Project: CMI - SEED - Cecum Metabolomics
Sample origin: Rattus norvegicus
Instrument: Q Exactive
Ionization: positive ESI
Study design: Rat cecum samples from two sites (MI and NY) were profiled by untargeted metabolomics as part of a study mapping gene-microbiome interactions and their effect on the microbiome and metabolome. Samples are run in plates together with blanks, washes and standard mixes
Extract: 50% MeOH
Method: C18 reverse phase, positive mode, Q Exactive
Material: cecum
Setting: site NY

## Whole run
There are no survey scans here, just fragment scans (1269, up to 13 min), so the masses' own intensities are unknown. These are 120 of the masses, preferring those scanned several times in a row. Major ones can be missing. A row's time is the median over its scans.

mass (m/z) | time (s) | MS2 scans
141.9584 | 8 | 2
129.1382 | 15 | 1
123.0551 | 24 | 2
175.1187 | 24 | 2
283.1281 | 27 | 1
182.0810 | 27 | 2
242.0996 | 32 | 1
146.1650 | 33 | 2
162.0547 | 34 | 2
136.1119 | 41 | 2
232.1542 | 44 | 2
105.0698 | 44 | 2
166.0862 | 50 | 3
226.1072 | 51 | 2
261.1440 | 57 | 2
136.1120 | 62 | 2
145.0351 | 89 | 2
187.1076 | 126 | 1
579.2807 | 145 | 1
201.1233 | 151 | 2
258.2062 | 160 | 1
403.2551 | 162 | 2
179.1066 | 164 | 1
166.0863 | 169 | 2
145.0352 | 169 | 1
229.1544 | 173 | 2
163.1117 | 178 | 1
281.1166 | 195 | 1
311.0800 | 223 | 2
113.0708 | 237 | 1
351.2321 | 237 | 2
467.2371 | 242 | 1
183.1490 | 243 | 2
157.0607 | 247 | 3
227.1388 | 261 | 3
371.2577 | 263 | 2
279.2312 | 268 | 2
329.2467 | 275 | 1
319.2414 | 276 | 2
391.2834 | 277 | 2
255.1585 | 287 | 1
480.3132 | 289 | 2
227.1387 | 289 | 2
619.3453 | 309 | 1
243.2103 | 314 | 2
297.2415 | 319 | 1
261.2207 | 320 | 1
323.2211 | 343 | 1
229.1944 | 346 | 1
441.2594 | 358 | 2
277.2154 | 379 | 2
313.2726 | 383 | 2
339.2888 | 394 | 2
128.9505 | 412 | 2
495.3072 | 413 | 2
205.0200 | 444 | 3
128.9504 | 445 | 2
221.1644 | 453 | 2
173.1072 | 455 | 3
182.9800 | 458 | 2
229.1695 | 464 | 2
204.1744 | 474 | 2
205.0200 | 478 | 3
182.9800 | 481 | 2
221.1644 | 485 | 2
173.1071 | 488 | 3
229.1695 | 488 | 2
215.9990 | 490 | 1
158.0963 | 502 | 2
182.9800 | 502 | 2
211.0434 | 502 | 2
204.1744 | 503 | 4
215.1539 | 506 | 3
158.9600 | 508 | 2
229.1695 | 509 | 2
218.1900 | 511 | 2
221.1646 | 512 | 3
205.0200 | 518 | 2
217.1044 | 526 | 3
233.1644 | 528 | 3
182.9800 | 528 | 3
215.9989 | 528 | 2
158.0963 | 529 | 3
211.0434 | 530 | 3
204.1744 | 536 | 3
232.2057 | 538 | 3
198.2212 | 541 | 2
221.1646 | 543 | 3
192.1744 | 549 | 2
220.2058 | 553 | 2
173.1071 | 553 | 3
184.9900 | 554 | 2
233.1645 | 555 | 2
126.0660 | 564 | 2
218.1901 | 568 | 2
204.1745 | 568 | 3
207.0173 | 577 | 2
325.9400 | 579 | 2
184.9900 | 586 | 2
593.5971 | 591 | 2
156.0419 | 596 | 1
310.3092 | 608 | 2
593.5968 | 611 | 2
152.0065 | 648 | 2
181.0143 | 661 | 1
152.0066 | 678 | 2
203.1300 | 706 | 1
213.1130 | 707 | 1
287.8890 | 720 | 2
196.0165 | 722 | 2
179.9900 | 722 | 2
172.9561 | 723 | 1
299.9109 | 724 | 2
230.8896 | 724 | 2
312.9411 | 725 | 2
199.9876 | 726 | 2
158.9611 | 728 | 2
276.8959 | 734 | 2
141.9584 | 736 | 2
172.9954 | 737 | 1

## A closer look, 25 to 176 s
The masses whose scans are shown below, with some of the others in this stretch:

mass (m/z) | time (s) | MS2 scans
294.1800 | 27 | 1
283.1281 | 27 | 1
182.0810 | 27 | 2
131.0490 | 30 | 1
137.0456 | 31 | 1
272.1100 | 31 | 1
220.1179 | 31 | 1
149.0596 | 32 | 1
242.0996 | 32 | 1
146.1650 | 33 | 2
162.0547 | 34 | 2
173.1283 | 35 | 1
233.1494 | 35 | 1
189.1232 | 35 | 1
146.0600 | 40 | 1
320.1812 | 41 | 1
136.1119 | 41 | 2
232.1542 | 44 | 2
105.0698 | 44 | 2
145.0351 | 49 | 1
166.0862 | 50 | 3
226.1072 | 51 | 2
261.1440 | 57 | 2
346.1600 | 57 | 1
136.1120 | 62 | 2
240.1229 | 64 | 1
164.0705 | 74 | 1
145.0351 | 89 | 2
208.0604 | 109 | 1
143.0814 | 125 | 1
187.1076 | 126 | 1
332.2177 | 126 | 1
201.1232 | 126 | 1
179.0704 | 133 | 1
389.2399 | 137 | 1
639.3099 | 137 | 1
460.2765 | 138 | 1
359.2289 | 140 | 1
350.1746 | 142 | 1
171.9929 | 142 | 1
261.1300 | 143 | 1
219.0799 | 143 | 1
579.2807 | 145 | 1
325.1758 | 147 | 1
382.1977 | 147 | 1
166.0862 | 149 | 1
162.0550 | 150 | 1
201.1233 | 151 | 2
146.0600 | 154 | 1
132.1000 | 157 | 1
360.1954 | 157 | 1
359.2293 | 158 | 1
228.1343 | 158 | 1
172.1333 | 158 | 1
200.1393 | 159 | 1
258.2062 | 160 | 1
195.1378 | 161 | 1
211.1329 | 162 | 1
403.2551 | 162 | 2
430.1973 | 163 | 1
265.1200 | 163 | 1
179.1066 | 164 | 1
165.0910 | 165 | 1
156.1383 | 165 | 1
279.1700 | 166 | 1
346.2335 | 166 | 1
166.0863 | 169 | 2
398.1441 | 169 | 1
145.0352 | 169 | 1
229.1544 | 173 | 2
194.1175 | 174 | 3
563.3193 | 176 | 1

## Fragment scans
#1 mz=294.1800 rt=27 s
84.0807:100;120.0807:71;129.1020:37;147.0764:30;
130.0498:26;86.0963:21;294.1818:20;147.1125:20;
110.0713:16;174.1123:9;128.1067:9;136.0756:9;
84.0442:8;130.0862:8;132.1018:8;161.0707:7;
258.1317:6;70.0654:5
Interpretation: Ion formula C15H24N3O3+; adduct and structure open. Likely class: Carboxylic acids and derivatives.
Peak assignments:
  70.0654: C4H8N+
  84.0442: C4H6NO+
  84.0807: C5H10N+
  86.0963: C5H12N+
  110.0713: C5H8N3+ (C10H16O3 lost)
  120.0807: C8H10N+ (C7H14N2O3 lost)
  128.1067: C7H14NO+ (C8H10N2O2 lost)
  129.1020: C6H13N2O+ (C9H11NO2 lost)
  130.0498: C5H8NO3+ (C10H16N2 lost)
  130.0862: C6H12NO2+ (C9H12N2O lost)
  132.1018: C6H14NO2+ (C9H10N2O lost)
  136.0756: C8H10NO+ (C7H14N2O2 lost)
  147.0764: C5H11N2O3+ (C10H13N lost)
  147.1125: C6H15N2O2+ (C9H9NO lost)
  161.0707: C9H9N2O+ (C6H15NO2 lost)
  174.1123: C8H16NO3+ (C7H8N2 lost)
  294.1818: C15H24N3O3+ (precursor)

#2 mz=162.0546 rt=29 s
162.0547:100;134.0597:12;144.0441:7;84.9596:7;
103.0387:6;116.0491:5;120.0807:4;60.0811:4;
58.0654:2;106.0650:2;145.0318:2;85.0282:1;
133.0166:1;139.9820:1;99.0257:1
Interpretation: Ion C9H8NO2+, likely [M+H]+ of C9H7NO2; structure open.
Ranked candidates for C9H7NO2 [M+H]+:
  3-hydroxy-1H-quinolin-2-one, O=c1[nH]c2ccccc2cc1O 0.21
  quinoline-2,6-diol, Oc1ccc2nc(O)ccc2c1 0.04
  2,8-Quinolinediol, O=c1ccc2cccc(O)c2[nH]1 0.03
  other 0.72
Peak assignments:
  85.0282: C4H5O2+ (C5H3N lost)
  106.0650: C7H8N+ (C2O2 lost)
  116.0491: C8H6N+ (CH2O2 lost)
  134.0597: C8H8NO+ (CO lost)
  144.0441: C9H6NO+ (H2O lost)
  162.0547: C9H8NO2+ (precursor)

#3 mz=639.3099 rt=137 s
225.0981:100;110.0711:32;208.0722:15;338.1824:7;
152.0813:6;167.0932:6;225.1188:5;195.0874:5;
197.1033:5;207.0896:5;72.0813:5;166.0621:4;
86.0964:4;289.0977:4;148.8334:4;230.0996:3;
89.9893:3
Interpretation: Ion formula probably C27H43N8O10+.
Peak assignments:
  72.0813: C4H10N+
  86.0964: C5H12N+
  110.0711: C5H8N3+
  152.0813: C7H10N3O+
  167.0932: C7H11N4O+
  195.0874: C8H11N4O2+
  197.1033: C8H13N4O2+
  208.0722: C9H10N3O3+
  225.0981: C9H13N4O3+
  225.1188: C6H17N4O5+
  338.1824: C15H24N5O4+

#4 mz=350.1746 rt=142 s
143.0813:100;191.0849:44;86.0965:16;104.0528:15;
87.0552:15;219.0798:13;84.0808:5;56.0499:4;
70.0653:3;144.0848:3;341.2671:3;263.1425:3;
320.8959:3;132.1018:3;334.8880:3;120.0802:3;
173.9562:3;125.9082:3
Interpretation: Ion C14H28N3O5S+, likely [M+H]+ of C14H27N3O5S; structure open. Likely class: Carboxylic acids and derivatives.
Ranked candidates for C14H27N3O5S [M+H]+:
  Ser-Met-Leu, CSCCC(NC(=O)C(N)CO)C(=O)NC(CC(C)C)C(=O)O 0.20
  Ser-Met-Ile, CCC(C)C(NC(=O)C(CCSC)NC(=O)C(N)CO)C(=O)O 0.10
  other 0.70
Peak assignments:
  56.0499: C3H6N+
  84.0808: C5H10N+
  86.0965: C5H12N+
  87.0552: C3H7N2O+
  104.0528: C4H10NS+
  143.0813: C6H11N2O2+
  191.0849: C7H15N2O2S+ (C7H13NO3 lost)
  219.0798: C8H15N2O3S+ (C6H13NO2 lost)

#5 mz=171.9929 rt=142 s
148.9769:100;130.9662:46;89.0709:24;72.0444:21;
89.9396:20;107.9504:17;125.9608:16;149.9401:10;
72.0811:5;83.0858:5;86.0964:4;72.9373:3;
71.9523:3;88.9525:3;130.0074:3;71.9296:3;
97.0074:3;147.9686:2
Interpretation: Likely inorganic or metal-containing ion.

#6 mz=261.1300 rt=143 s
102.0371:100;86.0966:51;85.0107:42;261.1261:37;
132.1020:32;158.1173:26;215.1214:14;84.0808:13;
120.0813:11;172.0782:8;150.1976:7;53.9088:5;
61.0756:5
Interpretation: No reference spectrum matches. Formula: undetermined. Small ions: 158.1173 C8H16NO2+, 61.0756 C2H9N2+.

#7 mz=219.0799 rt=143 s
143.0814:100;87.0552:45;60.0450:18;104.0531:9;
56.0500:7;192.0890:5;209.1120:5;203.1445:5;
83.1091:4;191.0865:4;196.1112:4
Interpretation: Ion formula probably C16H11O+. This spectrum alone may not be enough to confirm it. Some main peaks are unassigned, so the spectrum may be mixed.

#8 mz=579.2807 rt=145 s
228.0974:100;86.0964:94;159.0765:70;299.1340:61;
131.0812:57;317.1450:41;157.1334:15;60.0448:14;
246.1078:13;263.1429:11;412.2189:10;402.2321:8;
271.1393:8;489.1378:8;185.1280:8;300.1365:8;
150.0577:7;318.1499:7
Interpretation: Ion C23H43N6O9S+, likely [M+H]+ of C23H42N6O9S; structure open. Likely class: Polypeptides.
Peak assignments:
  60.0448: C2H6NO+
  86.0964: C5H12N+
  131.0812: C5H11N2O2+
  150.0577: C5H12NO2S+
  157.1334: C8H17N2O+
  159.0765: C6H11N2O3+
  185.1280: C9H17N2O2+
  228.0974: C9H14N3O4+
  246.1078: C9H16N3O5+
  317.1450: C12H21N4O6+
  412.2189: C18H30N5O6+ (C5H13NO3S lost)

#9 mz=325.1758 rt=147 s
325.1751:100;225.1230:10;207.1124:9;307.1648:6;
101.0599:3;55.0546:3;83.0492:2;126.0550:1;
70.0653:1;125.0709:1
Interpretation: Ion formula probably C16H25N2O5+. A better scan would help confirm this.
Peak assignments:
  55.0546: C4H7+
  70.0653: C4H8N+
  83.0492: C5H7O+
  101.0599: C5H9O2+
  125.0709: C6H9N2O+
  126.0550: C6H8NO2+ (C10H17NO3 lost)
  207.1124: C11H15N2O2+ (C5H10O3 lost)
  225.1230: C11H17N2O3+ (C5H8O2 lost)
  307.1648: C16H23N2O4+ (H2O lost)
  325.1751: C16H25N2O5+ (precursor)

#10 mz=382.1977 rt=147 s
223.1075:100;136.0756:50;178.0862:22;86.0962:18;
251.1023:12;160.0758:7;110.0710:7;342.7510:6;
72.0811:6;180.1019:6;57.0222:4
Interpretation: Tentatively Ser-Tyr-Ile, CCC(C)C(NC(=O)C(Cc1ccc(O)cc1)NC(=O)C(N)CO)C(=O)O or a related isomer (C18H27N3O6, [M+H]+).
Ranked candidates for C18H27N3O6 [M+H]+:
  Ser-Tyr-Leu, CC(C)CC(NC(=O)C(Cc1ccc(O)cc1)NC(=O)C(N)CO)C(=O)O 0.07
  Ser-Tyr-Ile, CCC(C)C(NC(=O)C(Cc1ccc(O)cc1)NC(=O)C(N)CO)C(=O)O 0.07
  Tyr-Ser-Leu, CC(C)CC(NC(=O)C(CO)NC(=O)C(N)Cc1ccc(O)cc1)C(=O)O 0.03
  other 0.83
Peak assignments:
  72.0811: C4H10N+
  86.0962: C5H12N+
  110.0710: C5H8N3+
  136.0756: C8H10NO+
  160.0758: C10H10NO+
  178.0862: C10H12NO2+
  180.1019: C10H14NO2+
  223.1075: C11H15N2O3+ (C7H13NO3 lost)
  251.1023: C12H15N2O4+ (C6H13NO2 lost)

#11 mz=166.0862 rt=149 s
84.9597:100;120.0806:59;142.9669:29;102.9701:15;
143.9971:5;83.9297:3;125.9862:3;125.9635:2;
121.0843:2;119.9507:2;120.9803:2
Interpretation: Ion formula C9H12NO2+; adduct and structure open. Some main peaks are unassigned, so the spectrum may be mixed.

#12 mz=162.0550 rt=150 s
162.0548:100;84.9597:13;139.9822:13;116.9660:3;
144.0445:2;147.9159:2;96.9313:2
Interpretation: Ion formula probably C9H8NO2+. A better scan would help confirm this.

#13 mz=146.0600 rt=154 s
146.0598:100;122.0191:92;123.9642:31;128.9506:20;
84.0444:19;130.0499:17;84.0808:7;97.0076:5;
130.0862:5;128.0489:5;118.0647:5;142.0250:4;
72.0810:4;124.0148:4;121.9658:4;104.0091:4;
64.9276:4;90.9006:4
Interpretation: Ion formula C9H8NO+; adduct and structure open. Some main peaks are unassigned, so the spectrum may be mixed.

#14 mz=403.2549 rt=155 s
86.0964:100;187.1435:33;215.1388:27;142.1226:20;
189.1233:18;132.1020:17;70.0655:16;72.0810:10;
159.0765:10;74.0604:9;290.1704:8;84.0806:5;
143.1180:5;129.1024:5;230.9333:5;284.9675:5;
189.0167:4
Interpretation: Ion C18H35N4O6+, likely [M+H]+ of C18H34N4O6; structure open. Likely class: Polypeptides.
Peak assignments:
  70.0655: C4H8N+
  72.0810: C4H10N+
  74.0604: C3H8NO+
  84.0806: C5H10N+
  86.0964: C5H12N+
  129.1024: C6H13N2O+
  132.1020: C6H14NO2+
  142.1226: C8H16NO+
  143.1180: C7H15N2O+
  159.0765: C6H11N2O3+
  187.1435: C9H19N2O2+
  189.1233: C8H17N2O3+
  215.1388: C10H19N2O3+ (C8H16N2O3 lost)
  290.1704: C12H24N3O5+ (C6H11NO lost)

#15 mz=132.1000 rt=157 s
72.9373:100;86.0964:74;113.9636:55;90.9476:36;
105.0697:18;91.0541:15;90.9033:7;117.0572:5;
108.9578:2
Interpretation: Ion C6H14NO2+, likely [M+H]+ of C6H13NO2; structure open. Some main peaks are unassigned, so the spectrum may be mixed.

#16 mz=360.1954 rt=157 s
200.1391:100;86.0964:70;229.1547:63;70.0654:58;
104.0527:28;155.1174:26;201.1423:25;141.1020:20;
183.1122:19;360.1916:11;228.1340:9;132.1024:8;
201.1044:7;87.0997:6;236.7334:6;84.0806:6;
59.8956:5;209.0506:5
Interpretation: Tentatively Met-Pro-Ile, CCC(C)C(NC(=O)C1CCCN1C(=O)C(N)CCSC)C(=O)O or a related isomer (C16H29N3O4S, [M+H]+).
Ranked candidates for C16H29N3O4S [M+H]+:
  Met-Pro-Ile, CCC(C)C(NC(=O)C1CCCN1C(=O)C(N)CCSC)C(=O)O 0.23
  other 0.77
Peak assignments:
  70.0654: C4H8N+
  84.0806: C5H10N+
  86.0964: C5H12N+
  104.0527: C4H10NS+
  132.1024: C6H14NO2+
  141.1020: C7H13N2O+
  155.1174: C8H15N2O+
  183.1122: C9H15N2O2+ (C7H15NO2S lost)
  200.1391: C9H18N3O2+ (C7H12O2S lost)
  201.1044: C9H17N2OS+ (C7H13NO3 lost)
  228.1340: C10H18N3O3+ (C6H12OS lost)
  229.1547: C11H21N2O3+ (C5H9NOS lost)
  360.1916: C16H30N3O4S+ (precursor)

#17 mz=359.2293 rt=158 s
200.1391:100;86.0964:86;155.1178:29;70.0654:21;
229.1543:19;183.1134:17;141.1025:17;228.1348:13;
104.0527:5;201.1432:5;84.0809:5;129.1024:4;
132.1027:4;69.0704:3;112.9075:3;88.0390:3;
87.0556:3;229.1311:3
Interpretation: Tentatively Asn-Leu-Ile, CCC(C)C(NC(=O)C(CC(C)C)NC(=O)C(N)CC(N)=O)C(=O)O or a related isomer (C16H30N4O5, [M+H]+). Likely class: Polypeptides.
Peak assignments:
  70.0654: C4H8N+
  84.0809: C5H10N+
  86.0964: C5H12N+
  141.1025: C7H13N2O+
  155.1178: C8H15N2O+
  183.1134: C9H15N2O2+ (C7H16N2O3 lost)
  200.1391: C9H18N3O2+ (C7H13NO3 lost)
  228.1348: C10H18N3O3+ (C6H13NO2 lost)
  229.1543: C11H21N2O3+ (C5H10N2O2 lost)

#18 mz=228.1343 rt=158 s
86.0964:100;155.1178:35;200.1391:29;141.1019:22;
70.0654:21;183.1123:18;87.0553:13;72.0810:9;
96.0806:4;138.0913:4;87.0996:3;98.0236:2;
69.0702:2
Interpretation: Ion formula probably C10H18N3O3+. Another ion of the same compound would help confirm this.
Peak assignments:
  70.0654: C4H8N+ (C6H10N2O3 lost)
  72.0810: C4H10N+ (C6H8N2O3 lost)
  86.0964: C5H12N+ (C5H6N2O3 lost)
  87.0553: C3H7N2O+ (C7H11NO2 lost)
  141.1019: C7H13N2O+ (C3H5NO2 lost)
  155.1178: C8H15N2O+ (C2H3NO2 lost)
  183.1123: C9H15N2O2+ (CH3NO lost)
  200.1391: C9H18N3O2+ (CO lost)

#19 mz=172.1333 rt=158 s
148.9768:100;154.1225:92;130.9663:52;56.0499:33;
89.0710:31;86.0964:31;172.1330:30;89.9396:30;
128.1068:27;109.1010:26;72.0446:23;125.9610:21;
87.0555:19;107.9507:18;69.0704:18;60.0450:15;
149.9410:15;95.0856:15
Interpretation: Ion formula C9H18NO2+; adduct and structure open.
Peak assignments:
  56.0499: C3H6N+ (C6H12O2 lost)
  60.0450: C2H6NO+ (C7H12O lost)
  69.0704: C5H9+ (C4H9NO2 lost)
  72.0446: C3H6NO+ (C6H12O lost)
  86.0964: C5H12N+ (C4H6O2 lost)
  95.0856: C7H11+ (C2H7NO2 lost)
  109.1010: C8H13+ (CH5NO2 lost)
  128.1068: C7H14NO+ (C2H4O lost)
  154.1225: C9H16NO+ (H2O lost)
  172.1330: C9H18NO2+ (precursor)

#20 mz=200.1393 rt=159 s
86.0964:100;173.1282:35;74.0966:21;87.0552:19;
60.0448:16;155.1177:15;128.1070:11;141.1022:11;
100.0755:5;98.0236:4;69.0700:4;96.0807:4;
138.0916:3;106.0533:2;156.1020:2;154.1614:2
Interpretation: Ion formula C9H18N3O2+; adduct and structure open. Likely class: Carboxylic acids and derivatives.
Peak assignments:
  60.0448: C2H6NO+ (C7H12N2O lost)
  69.0700: C5H9+ (C4H9N3O2 lost)
  74.0966: C4H12N+ (C5H6N2O2 lost)
  86.0964: C5H12N+ (C4H6N2O2 lost)
  87.0552: C3H7N2O+ (C6H11NO lost)
  96.0807: C6H10N+ (C3H8N2O2 lost)
  98.0236: C4H4NO2+ (C5H14N2 lost)
  100.0755: C5H10NO+ (C4H8N2O lost)
  128.1070: C7H14NO+ (C2H4N2O lost)
  141.1022: C7H13N2O+ (C2H5NO lost)
  155.1177: C8H15N2O+ (CH3NO lost)
  173.1282: C8H17N2O2+ (HCN lost)

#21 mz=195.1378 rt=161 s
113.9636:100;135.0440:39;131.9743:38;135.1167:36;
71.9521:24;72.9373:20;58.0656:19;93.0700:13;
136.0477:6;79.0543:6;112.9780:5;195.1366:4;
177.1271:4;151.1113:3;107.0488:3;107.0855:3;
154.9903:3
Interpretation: Ion C12H19O2+, likely [M+H]+ of C12H18O2; structure open. Some main peaks are unassigned, so the spectrum may be mixed.

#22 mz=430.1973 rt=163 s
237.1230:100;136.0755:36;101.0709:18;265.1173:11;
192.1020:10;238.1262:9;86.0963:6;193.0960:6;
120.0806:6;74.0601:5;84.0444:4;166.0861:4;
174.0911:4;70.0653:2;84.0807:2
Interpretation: [M+H]+ of C22H27N3O6; probably Thr-Tyr-Phe, CC(O)C(N)C(=O)NC(Cc1ccc(O)cc1)C(=O)NC(Cc1ccccc1)C(=O)O or a near isomer.
Peak assignments:
  74.0601: C3H8NO+
  84.0444: C4H6NO+
  86.0963: C5H12N+
  101.0709: C4H9N2O+
  120.0806: C8H10N+
  136.0755: C8H10NO+
  166.0861: C9H12NO2+
  192.1020: C11H14NO2+
  193.0960: C10H13N2O2+
  237.1230: C12H17N2O3+ (C10H11NO3 lost)
  265.1173: C13H17N2O4+ (C9H11NO2 lost)

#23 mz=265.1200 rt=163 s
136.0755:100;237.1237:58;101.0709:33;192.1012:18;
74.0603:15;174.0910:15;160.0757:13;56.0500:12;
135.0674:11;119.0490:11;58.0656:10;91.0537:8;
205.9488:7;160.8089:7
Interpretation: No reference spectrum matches. Formula: undetermined. Small ions: 136.0755 C8H10NO+, 101.0709 C4H9N2O+, 91.0537 C7H7+, 74.0603 C3H8NO+, 58.0656 C3H8N+, 56.0500 C3H6N+.

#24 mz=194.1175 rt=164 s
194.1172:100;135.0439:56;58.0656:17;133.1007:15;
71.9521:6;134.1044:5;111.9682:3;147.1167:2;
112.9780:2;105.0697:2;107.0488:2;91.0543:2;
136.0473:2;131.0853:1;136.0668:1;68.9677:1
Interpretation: [M]+ of C11H16NO2; best candidate, uncertain: (4-carboxyphenyl)methyl-trimethylazanium, C[N+](C)(C)Cc1ccc(C(=O)O)cc1.
Ranked candidates for C11H16NO2 [M]+:
  (4-carboxyphenyl)methyl-trimethylazanium, C[N+](C)(C)Cc1ccc(C(=O)O)cc1 0.55
  (3-carboxyphenyl)methyl-trimethylazanium, C[N+](C)(C)Cc1cccc(C(=O)O)c1 0.06
  other 0.39
Peak assignments:
  58.0656: C3H8N+ (C8H8O2 lost)
  133.1007: C10H13+ (CH3NO2 lost)
  135.0439: C8H7O2+ (C3H9N lost)
  194.1172: C11H16NO2+ (precursor)

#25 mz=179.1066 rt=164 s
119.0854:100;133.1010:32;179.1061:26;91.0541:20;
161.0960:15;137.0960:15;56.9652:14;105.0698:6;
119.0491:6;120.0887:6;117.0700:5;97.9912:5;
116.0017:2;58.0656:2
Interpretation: Ion C11H15O2+, likely [M+H]+ of C11H14O2; structure open.
Peak assignments:
  91.0541: C7H7+ (C4H8O2 lost)
  105.0698: C8H9+ (C3H6O2 lost)
  117.0700: C9H9+ (C2H6O2 lost)
  119.0491: C8H7O+ (C3H8O lost)
  119.0854: C9H11+ (C2H4O2 lost)
  133.1010: C10H13+ (CH2O2 lost)
  137.0960: C9H13O+ (C2H2O lost)
  161.0960: C11H13O+ (H2O lost)
  179.1061: C11H15O2+ (precursor)

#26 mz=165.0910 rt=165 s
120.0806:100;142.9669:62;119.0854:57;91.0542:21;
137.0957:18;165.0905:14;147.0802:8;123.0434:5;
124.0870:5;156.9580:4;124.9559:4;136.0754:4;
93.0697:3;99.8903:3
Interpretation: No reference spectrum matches. Formula: undetermined. Neutral losses: CO to 137.0957, CH2O2 to 119.0854. Small ions: 137.0957 C9H13O+, 120.0806 C8H10N+, 119.0854 C9H11+, 91.0542 C7H7+.

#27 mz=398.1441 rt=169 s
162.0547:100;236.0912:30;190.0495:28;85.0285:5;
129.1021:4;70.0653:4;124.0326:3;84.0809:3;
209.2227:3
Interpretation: Ion formula probably C18H24NO9+.
Peak assignments:
  85.0285: C4H5O2+
  162.0547: C9H8NO2+
  190.0495: C10H8NO3+
  236.0912: C12H14NO4+ (C6H10O5 lost)

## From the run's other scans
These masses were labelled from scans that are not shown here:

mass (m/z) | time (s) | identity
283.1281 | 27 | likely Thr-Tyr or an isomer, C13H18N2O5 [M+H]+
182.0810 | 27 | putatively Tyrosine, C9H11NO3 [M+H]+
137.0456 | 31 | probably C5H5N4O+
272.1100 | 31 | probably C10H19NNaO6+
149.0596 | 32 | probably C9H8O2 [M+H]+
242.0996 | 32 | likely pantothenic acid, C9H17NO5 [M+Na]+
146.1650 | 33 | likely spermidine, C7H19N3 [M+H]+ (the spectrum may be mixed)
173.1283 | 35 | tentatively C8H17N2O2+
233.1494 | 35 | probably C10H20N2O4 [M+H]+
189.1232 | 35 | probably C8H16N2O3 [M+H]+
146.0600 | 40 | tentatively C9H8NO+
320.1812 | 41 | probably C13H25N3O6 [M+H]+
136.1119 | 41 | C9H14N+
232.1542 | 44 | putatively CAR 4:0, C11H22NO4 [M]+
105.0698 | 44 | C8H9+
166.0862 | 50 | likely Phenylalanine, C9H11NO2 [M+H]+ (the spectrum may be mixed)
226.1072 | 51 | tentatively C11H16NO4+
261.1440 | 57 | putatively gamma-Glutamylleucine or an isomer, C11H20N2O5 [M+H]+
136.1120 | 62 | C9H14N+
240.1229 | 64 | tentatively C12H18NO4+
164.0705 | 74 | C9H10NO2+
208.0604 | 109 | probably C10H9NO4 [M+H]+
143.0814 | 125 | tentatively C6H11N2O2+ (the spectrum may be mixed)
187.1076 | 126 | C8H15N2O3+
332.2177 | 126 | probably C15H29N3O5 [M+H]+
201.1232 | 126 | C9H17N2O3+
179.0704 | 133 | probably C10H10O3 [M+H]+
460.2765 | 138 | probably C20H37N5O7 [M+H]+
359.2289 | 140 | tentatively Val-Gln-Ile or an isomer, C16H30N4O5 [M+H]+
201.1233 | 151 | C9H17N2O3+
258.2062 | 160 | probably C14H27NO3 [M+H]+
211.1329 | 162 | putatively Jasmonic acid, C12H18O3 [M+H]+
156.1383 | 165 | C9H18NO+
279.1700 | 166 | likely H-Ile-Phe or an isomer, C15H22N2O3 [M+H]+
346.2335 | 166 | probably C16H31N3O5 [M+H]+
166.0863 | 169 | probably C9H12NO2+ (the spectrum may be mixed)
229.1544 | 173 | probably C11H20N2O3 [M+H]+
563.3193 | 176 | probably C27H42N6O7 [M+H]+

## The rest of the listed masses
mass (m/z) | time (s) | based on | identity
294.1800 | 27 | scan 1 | C15H24N3O3+
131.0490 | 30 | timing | probably [M+H-H2O]+ of the molecule that gives 149.0596 (C9H8O2)
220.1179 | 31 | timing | probably [M+H]+ of the molecule that gives 242.0996 (likely pantothenic acid)
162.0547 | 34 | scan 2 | probably C9H7NO2 [M+H]+
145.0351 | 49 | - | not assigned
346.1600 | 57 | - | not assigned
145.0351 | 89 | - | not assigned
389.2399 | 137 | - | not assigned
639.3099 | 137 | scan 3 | tentatively C27H43N8O10+
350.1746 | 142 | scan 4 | probably C14H27N3O5S [M+H]+
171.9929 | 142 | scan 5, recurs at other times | probably an inorganic or metal-containing ion (perhaps background, or a peak's tail)
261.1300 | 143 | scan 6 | not assigned
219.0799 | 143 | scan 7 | tentatively C16H11O+ (the spectrum may be mixed)
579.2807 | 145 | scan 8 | probably C23H42N6O9S [M+H]+
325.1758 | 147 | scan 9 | tentatively C16H25N2O5+
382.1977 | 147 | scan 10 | tentatively Ser-Tyr-Ile or an isomer, C18H27N3O6 [M+H]+
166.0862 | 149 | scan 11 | probably C9H12NO2+ (the spectrum may be mixed)
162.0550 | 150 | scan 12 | tentatively C9H8NO2+
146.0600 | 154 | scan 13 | probably C9H8NO+ (the spectrum may be mixed)
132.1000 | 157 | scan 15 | probably C6H13NO2 [M+H]+ (the spectrum may be mixed)
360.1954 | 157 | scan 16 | tentatively Met-Pro-Ile or an isomer, C16H29N3O4S [M+H]+
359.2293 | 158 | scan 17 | tentatively Asn-Leu-Ile or an isomer, C16H30N4O5 [M+H]+
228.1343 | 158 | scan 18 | tentatively C10H18N3O3+
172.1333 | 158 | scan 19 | C9H18NO2+
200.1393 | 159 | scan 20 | C9H18N3O2+
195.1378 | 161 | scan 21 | probably C12H18O2 [M+H]+ (the spectrum may be mixed)
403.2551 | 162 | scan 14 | probably C18H34N4O6 [M+H]+
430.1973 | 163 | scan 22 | likely Thr-Tyr-Phe or an isomer, C22H27N3O6 [M+H]+
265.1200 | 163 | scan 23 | not assigned
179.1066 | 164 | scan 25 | probably C11H14O2 [M+H]+
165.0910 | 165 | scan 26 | not assigned
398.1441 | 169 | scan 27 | tentatively C18H24NO9+
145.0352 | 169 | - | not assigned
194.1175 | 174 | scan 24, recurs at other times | tentatively (4-carboxyphenyl)methyl-trimethylazanium, C11H16NO2 [M]+, usually a lab contaminant (perhaps background, or a peak's tail)

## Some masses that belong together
- At 32 s, 2 masses probably come from one molecule, C9H8O2: 149.0596 [M+H]+ and 131.0490 [M+H-H2O]+.
- At 32 s, 2 masses probably come from one molecule, likely pantothenic acid (C9H17NO5): 242.0996 [M+Na]+ and 220.1179 [M+H]+.